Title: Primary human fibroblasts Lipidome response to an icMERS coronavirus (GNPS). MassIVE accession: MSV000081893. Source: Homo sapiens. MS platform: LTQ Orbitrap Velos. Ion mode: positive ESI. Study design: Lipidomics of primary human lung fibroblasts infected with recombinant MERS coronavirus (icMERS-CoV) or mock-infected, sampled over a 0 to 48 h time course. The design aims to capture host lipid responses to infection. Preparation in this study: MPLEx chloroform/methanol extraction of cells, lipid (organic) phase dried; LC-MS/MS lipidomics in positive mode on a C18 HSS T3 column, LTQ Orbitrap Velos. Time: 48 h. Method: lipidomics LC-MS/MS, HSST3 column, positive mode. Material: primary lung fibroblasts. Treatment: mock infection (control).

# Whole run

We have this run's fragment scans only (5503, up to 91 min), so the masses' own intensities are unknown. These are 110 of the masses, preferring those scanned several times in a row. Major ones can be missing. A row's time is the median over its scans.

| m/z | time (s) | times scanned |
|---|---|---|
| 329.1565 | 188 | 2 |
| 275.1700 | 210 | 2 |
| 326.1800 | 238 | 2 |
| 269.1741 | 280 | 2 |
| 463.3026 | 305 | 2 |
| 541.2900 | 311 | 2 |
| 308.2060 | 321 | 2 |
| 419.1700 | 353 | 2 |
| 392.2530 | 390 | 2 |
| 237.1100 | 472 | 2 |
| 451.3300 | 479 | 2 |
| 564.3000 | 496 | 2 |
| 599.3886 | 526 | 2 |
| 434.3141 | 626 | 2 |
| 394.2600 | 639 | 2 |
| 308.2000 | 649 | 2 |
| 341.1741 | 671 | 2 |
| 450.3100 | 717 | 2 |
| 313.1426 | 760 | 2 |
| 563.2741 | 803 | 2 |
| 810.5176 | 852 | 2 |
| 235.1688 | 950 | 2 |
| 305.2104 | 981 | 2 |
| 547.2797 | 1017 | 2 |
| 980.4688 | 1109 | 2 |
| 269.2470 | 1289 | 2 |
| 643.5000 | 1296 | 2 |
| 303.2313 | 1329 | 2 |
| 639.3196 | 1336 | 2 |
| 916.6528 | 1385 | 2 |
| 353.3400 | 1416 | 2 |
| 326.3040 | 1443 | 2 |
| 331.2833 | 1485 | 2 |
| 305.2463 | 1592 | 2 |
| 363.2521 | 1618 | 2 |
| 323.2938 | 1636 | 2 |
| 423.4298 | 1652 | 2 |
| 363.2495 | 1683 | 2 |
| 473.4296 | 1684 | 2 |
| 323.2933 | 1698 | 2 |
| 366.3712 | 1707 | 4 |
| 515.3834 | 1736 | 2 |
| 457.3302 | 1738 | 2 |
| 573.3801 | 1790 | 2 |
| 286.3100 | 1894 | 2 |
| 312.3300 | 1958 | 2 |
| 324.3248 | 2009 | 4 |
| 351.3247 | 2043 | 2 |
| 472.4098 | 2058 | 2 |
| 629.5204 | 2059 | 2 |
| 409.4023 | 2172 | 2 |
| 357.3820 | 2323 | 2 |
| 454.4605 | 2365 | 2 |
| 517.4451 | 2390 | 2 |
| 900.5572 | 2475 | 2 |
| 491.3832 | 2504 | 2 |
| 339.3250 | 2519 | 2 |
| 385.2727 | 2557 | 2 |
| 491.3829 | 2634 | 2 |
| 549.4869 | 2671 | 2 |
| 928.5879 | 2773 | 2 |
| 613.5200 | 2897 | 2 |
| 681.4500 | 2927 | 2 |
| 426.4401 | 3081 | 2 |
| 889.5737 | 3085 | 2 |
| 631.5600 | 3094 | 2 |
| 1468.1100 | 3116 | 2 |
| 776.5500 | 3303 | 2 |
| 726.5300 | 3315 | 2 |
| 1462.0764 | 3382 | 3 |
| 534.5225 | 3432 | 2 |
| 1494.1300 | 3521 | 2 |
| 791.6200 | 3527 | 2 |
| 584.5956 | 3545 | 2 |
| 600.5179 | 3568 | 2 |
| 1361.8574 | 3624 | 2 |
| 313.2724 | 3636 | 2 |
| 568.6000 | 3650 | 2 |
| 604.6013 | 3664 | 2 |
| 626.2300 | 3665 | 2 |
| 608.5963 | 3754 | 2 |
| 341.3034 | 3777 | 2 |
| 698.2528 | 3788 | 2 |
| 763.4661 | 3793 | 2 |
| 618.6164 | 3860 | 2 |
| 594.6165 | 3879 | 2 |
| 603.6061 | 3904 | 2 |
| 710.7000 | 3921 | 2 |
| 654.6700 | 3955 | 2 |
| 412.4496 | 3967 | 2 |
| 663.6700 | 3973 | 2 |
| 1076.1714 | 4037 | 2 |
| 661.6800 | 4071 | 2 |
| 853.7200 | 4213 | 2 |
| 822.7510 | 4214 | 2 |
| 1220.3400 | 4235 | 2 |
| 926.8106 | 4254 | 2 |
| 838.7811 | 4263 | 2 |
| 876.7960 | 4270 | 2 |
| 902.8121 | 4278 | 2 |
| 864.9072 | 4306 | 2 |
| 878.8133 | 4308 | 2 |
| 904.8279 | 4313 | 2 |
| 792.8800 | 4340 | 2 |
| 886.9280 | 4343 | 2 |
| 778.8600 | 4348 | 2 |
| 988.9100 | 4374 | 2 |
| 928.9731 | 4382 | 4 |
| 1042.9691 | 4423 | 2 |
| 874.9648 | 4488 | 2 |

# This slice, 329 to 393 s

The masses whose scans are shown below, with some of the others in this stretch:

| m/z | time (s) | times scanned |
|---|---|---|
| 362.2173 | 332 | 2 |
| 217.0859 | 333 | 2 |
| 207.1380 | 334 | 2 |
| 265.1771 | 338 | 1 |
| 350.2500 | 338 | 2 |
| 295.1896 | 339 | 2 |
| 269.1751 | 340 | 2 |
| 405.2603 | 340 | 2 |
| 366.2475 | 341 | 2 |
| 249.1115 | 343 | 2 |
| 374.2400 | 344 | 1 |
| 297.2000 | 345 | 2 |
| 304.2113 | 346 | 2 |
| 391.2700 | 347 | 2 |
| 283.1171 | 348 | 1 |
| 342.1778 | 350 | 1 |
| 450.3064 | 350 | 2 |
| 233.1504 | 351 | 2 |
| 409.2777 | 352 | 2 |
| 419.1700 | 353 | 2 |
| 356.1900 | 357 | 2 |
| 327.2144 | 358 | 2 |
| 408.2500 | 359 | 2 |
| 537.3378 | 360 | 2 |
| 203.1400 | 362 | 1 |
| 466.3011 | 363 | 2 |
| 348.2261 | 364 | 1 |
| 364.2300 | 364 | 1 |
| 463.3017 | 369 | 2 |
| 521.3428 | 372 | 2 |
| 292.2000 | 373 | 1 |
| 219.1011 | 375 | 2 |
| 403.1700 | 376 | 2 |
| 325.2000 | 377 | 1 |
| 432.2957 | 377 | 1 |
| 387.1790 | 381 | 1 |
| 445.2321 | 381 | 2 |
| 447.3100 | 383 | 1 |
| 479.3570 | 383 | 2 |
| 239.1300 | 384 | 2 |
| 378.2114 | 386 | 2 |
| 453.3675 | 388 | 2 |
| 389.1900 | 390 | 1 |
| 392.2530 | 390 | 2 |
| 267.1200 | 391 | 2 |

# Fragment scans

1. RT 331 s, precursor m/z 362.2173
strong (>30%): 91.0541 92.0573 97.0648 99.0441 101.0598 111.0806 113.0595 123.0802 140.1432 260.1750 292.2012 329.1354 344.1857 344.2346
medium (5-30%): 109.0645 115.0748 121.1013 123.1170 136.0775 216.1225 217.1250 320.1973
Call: Ion formula C17H32NO7+; adduct and structure open. This scan alone may not settle the call.
Peak formulas, by exact mass: 91.0541 C7H7+ | 97.0648 C6H9O+ | 99.0441 C5H7O2+ | 101.0598 C5H9O2+ | 109.0645 C7H9O+ | 111.0806 C7H11O+ | 113.0595 C6H9O2+ | 115.0748 C6H11O2+ | 121.1013 C9H13+ | 123.0802 C8H11O+ | 123.1170 C9H15+ | 216.1225 C10H18NO4+ (C7H14O3 lost)

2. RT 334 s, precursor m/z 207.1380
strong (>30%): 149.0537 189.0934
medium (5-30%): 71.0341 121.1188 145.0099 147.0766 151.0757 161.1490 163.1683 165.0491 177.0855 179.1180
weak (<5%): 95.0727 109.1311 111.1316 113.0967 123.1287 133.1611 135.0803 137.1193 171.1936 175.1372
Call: Ion formula C13H19O2+; adduct and structure open. This scan alone may not settle the call. Much of the strong signal is not assigned to this ion.

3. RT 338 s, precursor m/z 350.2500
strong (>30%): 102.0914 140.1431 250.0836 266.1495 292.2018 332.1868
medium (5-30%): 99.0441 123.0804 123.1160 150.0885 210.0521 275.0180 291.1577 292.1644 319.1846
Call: Fragments with one fitting formula: 140.1431 C9H18N+, 123.1160 C9H15+, 123.0804 C8H11O+, 102.0914 C5H12NO+, 99.0441 C5H7O2+. No formula scored well. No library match.

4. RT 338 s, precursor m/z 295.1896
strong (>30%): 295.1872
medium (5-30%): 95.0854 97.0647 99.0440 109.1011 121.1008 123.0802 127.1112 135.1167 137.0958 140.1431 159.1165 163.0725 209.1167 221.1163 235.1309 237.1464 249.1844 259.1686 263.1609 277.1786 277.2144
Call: Precursor loses H2O to 277.1786, 2 H2O to 259.1686, CH2O2 to 249.1844. Fragments with one fitting formula: 159.1165 C12H15+, 140.1431 C9H18N+, 137.0958 C9H13O+, 135.1167 C10H15+, 123.0802 C8H11O+, 121.1008 C9H13+, 109.1011 C8H13+, 99.0440 C5H7O2+, 97.0647 C6H9O+, 95.0854 C7H11+. No formula scored well. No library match.

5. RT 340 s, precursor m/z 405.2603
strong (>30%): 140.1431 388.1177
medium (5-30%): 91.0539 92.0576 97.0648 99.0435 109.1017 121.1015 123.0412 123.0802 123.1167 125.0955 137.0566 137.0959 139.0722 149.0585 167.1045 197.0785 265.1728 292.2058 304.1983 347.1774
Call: Fragments with one fitting formula: 140.1431 C9H18N+, 137.0959 C9H13O+, 123.1167 C9H15+, 121.1015 C9H13+, 109.1017 C8H13+, 97.0648 C6H9O+, 91.0539 C7H7+. No formula scored well. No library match.

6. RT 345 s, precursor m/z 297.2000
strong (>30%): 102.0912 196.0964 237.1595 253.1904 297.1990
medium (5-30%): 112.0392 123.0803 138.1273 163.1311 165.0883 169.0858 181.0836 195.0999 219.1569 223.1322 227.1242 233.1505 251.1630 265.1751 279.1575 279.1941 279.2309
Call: Precursor loses CH4O to 265.1751. Fragments with one fitting formula: 138.1273 C9H16N+, 123.0803 C8H11O+, 102.0912 C5H12NO+. No formula scored well. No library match.

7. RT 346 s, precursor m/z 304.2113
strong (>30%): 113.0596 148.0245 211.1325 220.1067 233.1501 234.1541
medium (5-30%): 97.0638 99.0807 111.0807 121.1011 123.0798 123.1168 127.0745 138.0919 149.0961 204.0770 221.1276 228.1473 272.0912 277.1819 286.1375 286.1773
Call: Fragments with one fitting formula: 123.1168 C9H15+, 113.0596 C6H9O2+, 111.0807 C7H11O+, 99.0807 C6H11O+. No formula scored well. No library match.

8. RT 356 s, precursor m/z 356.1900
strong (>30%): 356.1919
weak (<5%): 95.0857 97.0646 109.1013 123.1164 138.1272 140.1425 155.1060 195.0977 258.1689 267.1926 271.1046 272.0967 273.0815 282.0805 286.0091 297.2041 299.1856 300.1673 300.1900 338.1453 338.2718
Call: Tentative composition C14H30NO9+. This spectrum alone may not be enough to confirm it.

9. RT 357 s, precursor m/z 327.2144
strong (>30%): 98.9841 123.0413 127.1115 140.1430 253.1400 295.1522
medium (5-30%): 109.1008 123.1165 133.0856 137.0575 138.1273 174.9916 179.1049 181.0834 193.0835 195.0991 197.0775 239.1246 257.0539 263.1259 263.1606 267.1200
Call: Fragments with one fitting formula: 140.1430 C9H18N+, 138.1273 C9H16N+, 123.1165 C9H15+, 109.1008 C8H13+. No formula scored well. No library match.

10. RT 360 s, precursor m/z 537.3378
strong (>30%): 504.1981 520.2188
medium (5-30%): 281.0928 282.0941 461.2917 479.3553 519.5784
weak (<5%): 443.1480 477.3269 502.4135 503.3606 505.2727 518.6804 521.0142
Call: Reads as siloxane background ion. This scan alone may not settle the call.

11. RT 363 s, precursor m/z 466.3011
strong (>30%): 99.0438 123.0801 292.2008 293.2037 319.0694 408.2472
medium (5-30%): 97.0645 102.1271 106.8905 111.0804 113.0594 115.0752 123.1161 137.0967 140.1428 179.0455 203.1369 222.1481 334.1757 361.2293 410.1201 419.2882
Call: Fragments with one fitting formula: 140.1428 C9H18N+, 137.0967 C9H13O+, 123.1161 C9H15+, 115.0752 C6H11O2+, 111.0804 C7H11O+, 102.1271 C6H16N+. No formula scored well. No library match.

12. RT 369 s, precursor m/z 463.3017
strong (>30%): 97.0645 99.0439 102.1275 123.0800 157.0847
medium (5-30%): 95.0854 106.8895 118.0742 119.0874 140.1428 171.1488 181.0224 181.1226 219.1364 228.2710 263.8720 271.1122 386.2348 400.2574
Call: Fragments with one fitting formula: 140.1428 C9H18N+, 102.1275 C6H16N+, 99.0439 C5H7O2+, 95.0854 C7H11+. No formula scored well. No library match.

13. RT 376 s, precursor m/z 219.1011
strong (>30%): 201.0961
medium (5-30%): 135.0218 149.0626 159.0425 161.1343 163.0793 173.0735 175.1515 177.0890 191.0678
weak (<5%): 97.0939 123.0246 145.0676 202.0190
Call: Ion formula C13H15O3+; adduct and structure open. This scan alone may not settle the call. Much of the strong signal is not assigned to this ion.

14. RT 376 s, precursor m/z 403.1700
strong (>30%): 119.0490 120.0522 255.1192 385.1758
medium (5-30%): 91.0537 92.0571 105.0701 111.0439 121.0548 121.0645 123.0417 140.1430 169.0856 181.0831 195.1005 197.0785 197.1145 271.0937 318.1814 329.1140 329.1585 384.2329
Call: Fragments with one fitting formula: 140.1430 C9H18N+, 111.0439 C6H7O2+, 105.0701 C8H9+, 91.0537 C7H7+. No formula scored well. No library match.

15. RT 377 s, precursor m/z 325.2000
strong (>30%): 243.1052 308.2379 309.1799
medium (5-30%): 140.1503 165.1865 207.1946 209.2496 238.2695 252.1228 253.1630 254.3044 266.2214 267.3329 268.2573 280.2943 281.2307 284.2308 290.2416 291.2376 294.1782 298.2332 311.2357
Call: Tentative composition C18H29O5+. This scan alone may not settle the call. Much of the strong signal is not assigned to this ion.

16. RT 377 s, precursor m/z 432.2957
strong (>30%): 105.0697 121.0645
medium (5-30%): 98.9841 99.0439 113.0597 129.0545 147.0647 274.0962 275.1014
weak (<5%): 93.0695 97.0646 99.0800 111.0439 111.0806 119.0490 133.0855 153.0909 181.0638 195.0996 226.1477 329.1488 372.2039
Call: Fragments with one fitting formula: 129.0545 C6H9O3+, 113.0597 C6H9O2+, 105.0697 C8H9+, 99.0439 C5H7O2+. No formula scored well. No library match.

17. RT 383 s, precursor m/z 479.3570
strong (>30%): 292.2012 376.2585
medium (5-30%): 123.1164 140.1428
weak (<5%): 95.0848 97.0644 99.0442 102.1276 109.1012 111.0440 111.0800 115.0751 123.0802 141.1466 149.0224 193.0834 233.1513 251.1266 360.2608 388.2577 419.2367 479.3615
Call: Fragments with one fitting formula: 140.1428 C9H18N+, 123.1164 C9H15+. Tentative formulas, best first: C26H47N4O4+, score 0.21. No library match.

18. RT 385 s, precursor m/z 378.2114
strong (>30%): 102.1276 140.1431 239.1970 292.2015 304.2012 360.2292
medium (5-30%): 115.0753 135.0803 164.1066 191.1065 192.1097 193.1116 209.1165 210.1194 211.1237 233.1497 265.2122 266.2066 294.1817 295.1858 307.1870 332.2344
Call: Fragments with one fitting formula: 140.1431 C9H18N+, 135.0803 C9H11O+, 115.0753 C6H11O2+, 102.1276 C6H16N+. No formula scored well. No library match.

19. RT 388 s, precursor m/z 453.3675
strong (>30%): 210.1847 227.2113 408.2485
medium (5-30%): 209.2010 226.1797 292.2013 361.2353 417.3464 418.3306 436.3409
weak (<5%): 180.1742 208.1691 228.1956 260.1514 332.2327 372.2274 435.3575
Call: Tentative composition C26H49N2O4+.
Peak formulas, by exact mass: 209.2010 C13H25N2+ | 210.1847 C13H24NO+ | 226.1797 C13H24NO2+ | 227.2113 C13H27N2O+ | 292.2013 C18H28O3+• | 417.3464 C26H45N2O2+ (2 H2O lost) | 418.3306 C26H44NO3+ (H2O + NH3 lost) | 436.3409 C26H46NO4+ (NH3 lost)

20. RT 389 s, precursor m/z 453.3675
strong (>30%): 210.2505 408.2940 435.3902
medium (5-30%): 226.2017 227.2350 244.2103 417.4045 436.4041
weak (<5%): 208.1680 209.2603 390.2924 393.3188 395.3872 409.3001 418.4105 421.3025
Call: Tentative composition C26H49N2O4+. This scan alone may not settle the call. Much of the strong signal is not assigned to this ion.

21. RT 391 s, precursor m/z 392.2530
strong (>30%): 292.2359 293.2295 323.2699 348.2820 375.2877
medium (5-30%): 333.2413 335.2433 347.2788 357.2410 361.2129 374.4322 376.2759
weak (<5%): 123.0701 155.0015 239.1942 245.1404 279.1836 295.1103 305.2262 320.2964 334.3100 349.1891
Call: Ion formula C21H34N3O4+; adduct and structure open. This scan alone may not settle the call. Much of the strong signal is not assigned to this ion.

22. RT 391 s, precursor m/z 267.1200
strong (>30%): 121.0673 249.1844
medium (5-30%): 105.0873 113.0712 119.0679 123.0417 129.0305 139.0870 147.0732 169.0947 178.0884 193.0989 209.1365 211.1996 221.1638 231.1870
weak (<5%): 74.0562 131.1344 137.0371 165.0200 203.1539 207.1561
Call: Tentative composition C14H19O5+. This scan alone may not settle the call. Much of the strong signal is not assigned to this ion.

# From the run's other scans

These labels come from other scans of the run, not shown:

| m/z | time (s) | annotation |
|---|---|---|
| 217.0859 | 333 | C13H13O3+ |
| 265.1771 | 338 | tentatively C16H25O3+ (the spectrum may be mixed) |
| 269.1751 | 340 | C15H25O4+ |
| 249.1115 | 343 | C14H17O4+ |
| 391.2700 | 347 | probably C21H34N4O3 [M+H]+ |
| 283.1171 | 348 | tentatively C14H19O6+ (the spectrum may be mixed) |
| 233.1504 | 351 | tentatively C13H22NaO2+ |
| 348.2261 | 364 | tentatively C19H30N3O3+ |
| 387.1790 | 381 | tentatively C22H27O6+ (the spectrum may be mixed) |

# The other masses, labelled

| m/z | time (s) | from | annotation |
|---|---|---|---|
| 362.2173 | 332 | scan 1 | probably C17H32NO7+ |
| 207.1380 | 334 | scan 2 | probably C13H19O2+ (the spectrum may be mixed) |
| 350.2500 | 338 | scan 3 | not assigned |
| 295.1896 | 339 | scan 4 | not assigned |
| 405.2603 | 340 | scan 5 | not assigned |
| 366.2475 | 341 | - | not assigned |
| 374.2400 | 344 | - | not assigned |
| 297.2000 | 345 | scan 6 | not assigned |
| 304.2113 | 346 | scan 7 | not assigned |
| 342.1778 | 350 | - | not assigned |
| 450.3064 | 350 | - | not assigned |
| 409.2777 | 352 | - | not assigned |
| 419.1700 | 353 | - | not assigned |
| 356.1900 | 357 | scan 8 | tentatively C14H30NO9+ |
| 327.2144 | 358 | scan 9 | not assigned |
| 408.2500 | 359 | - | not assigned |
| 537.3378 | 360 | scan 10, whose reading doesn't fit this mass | not assigned |
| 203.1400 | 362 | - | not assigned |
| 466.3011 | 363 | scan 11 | not assigned |
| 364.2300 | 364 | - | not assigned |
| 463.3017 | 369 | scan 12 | not assigned |
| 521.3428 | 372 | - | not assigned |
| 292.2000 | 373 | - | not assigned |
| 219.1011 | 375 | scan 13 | probably C13H15O3+ (the spectrum may be mixed) |
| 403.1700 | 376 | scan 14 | not assigned |
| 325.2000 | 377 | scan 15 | tentatively C18H29O5+ (the spectrum may be mixed) |
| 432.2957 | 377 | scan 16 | not assigned |
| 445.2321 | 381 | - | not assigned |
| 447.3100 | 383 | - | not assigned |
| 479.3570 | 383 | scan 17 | not assigned |
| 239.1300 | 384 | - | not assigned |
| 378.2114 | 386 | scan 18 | not assigned |
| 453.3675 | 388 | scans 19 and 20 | tentatively C26H49N2O4+ |
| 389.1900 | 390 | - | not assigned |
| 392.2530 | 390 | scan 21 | probably C21H34N3O4+ (the spectrum may be mixed) |
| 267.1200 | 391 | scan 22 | tentatively C14H19O5+ (the spectrum may be mixed) |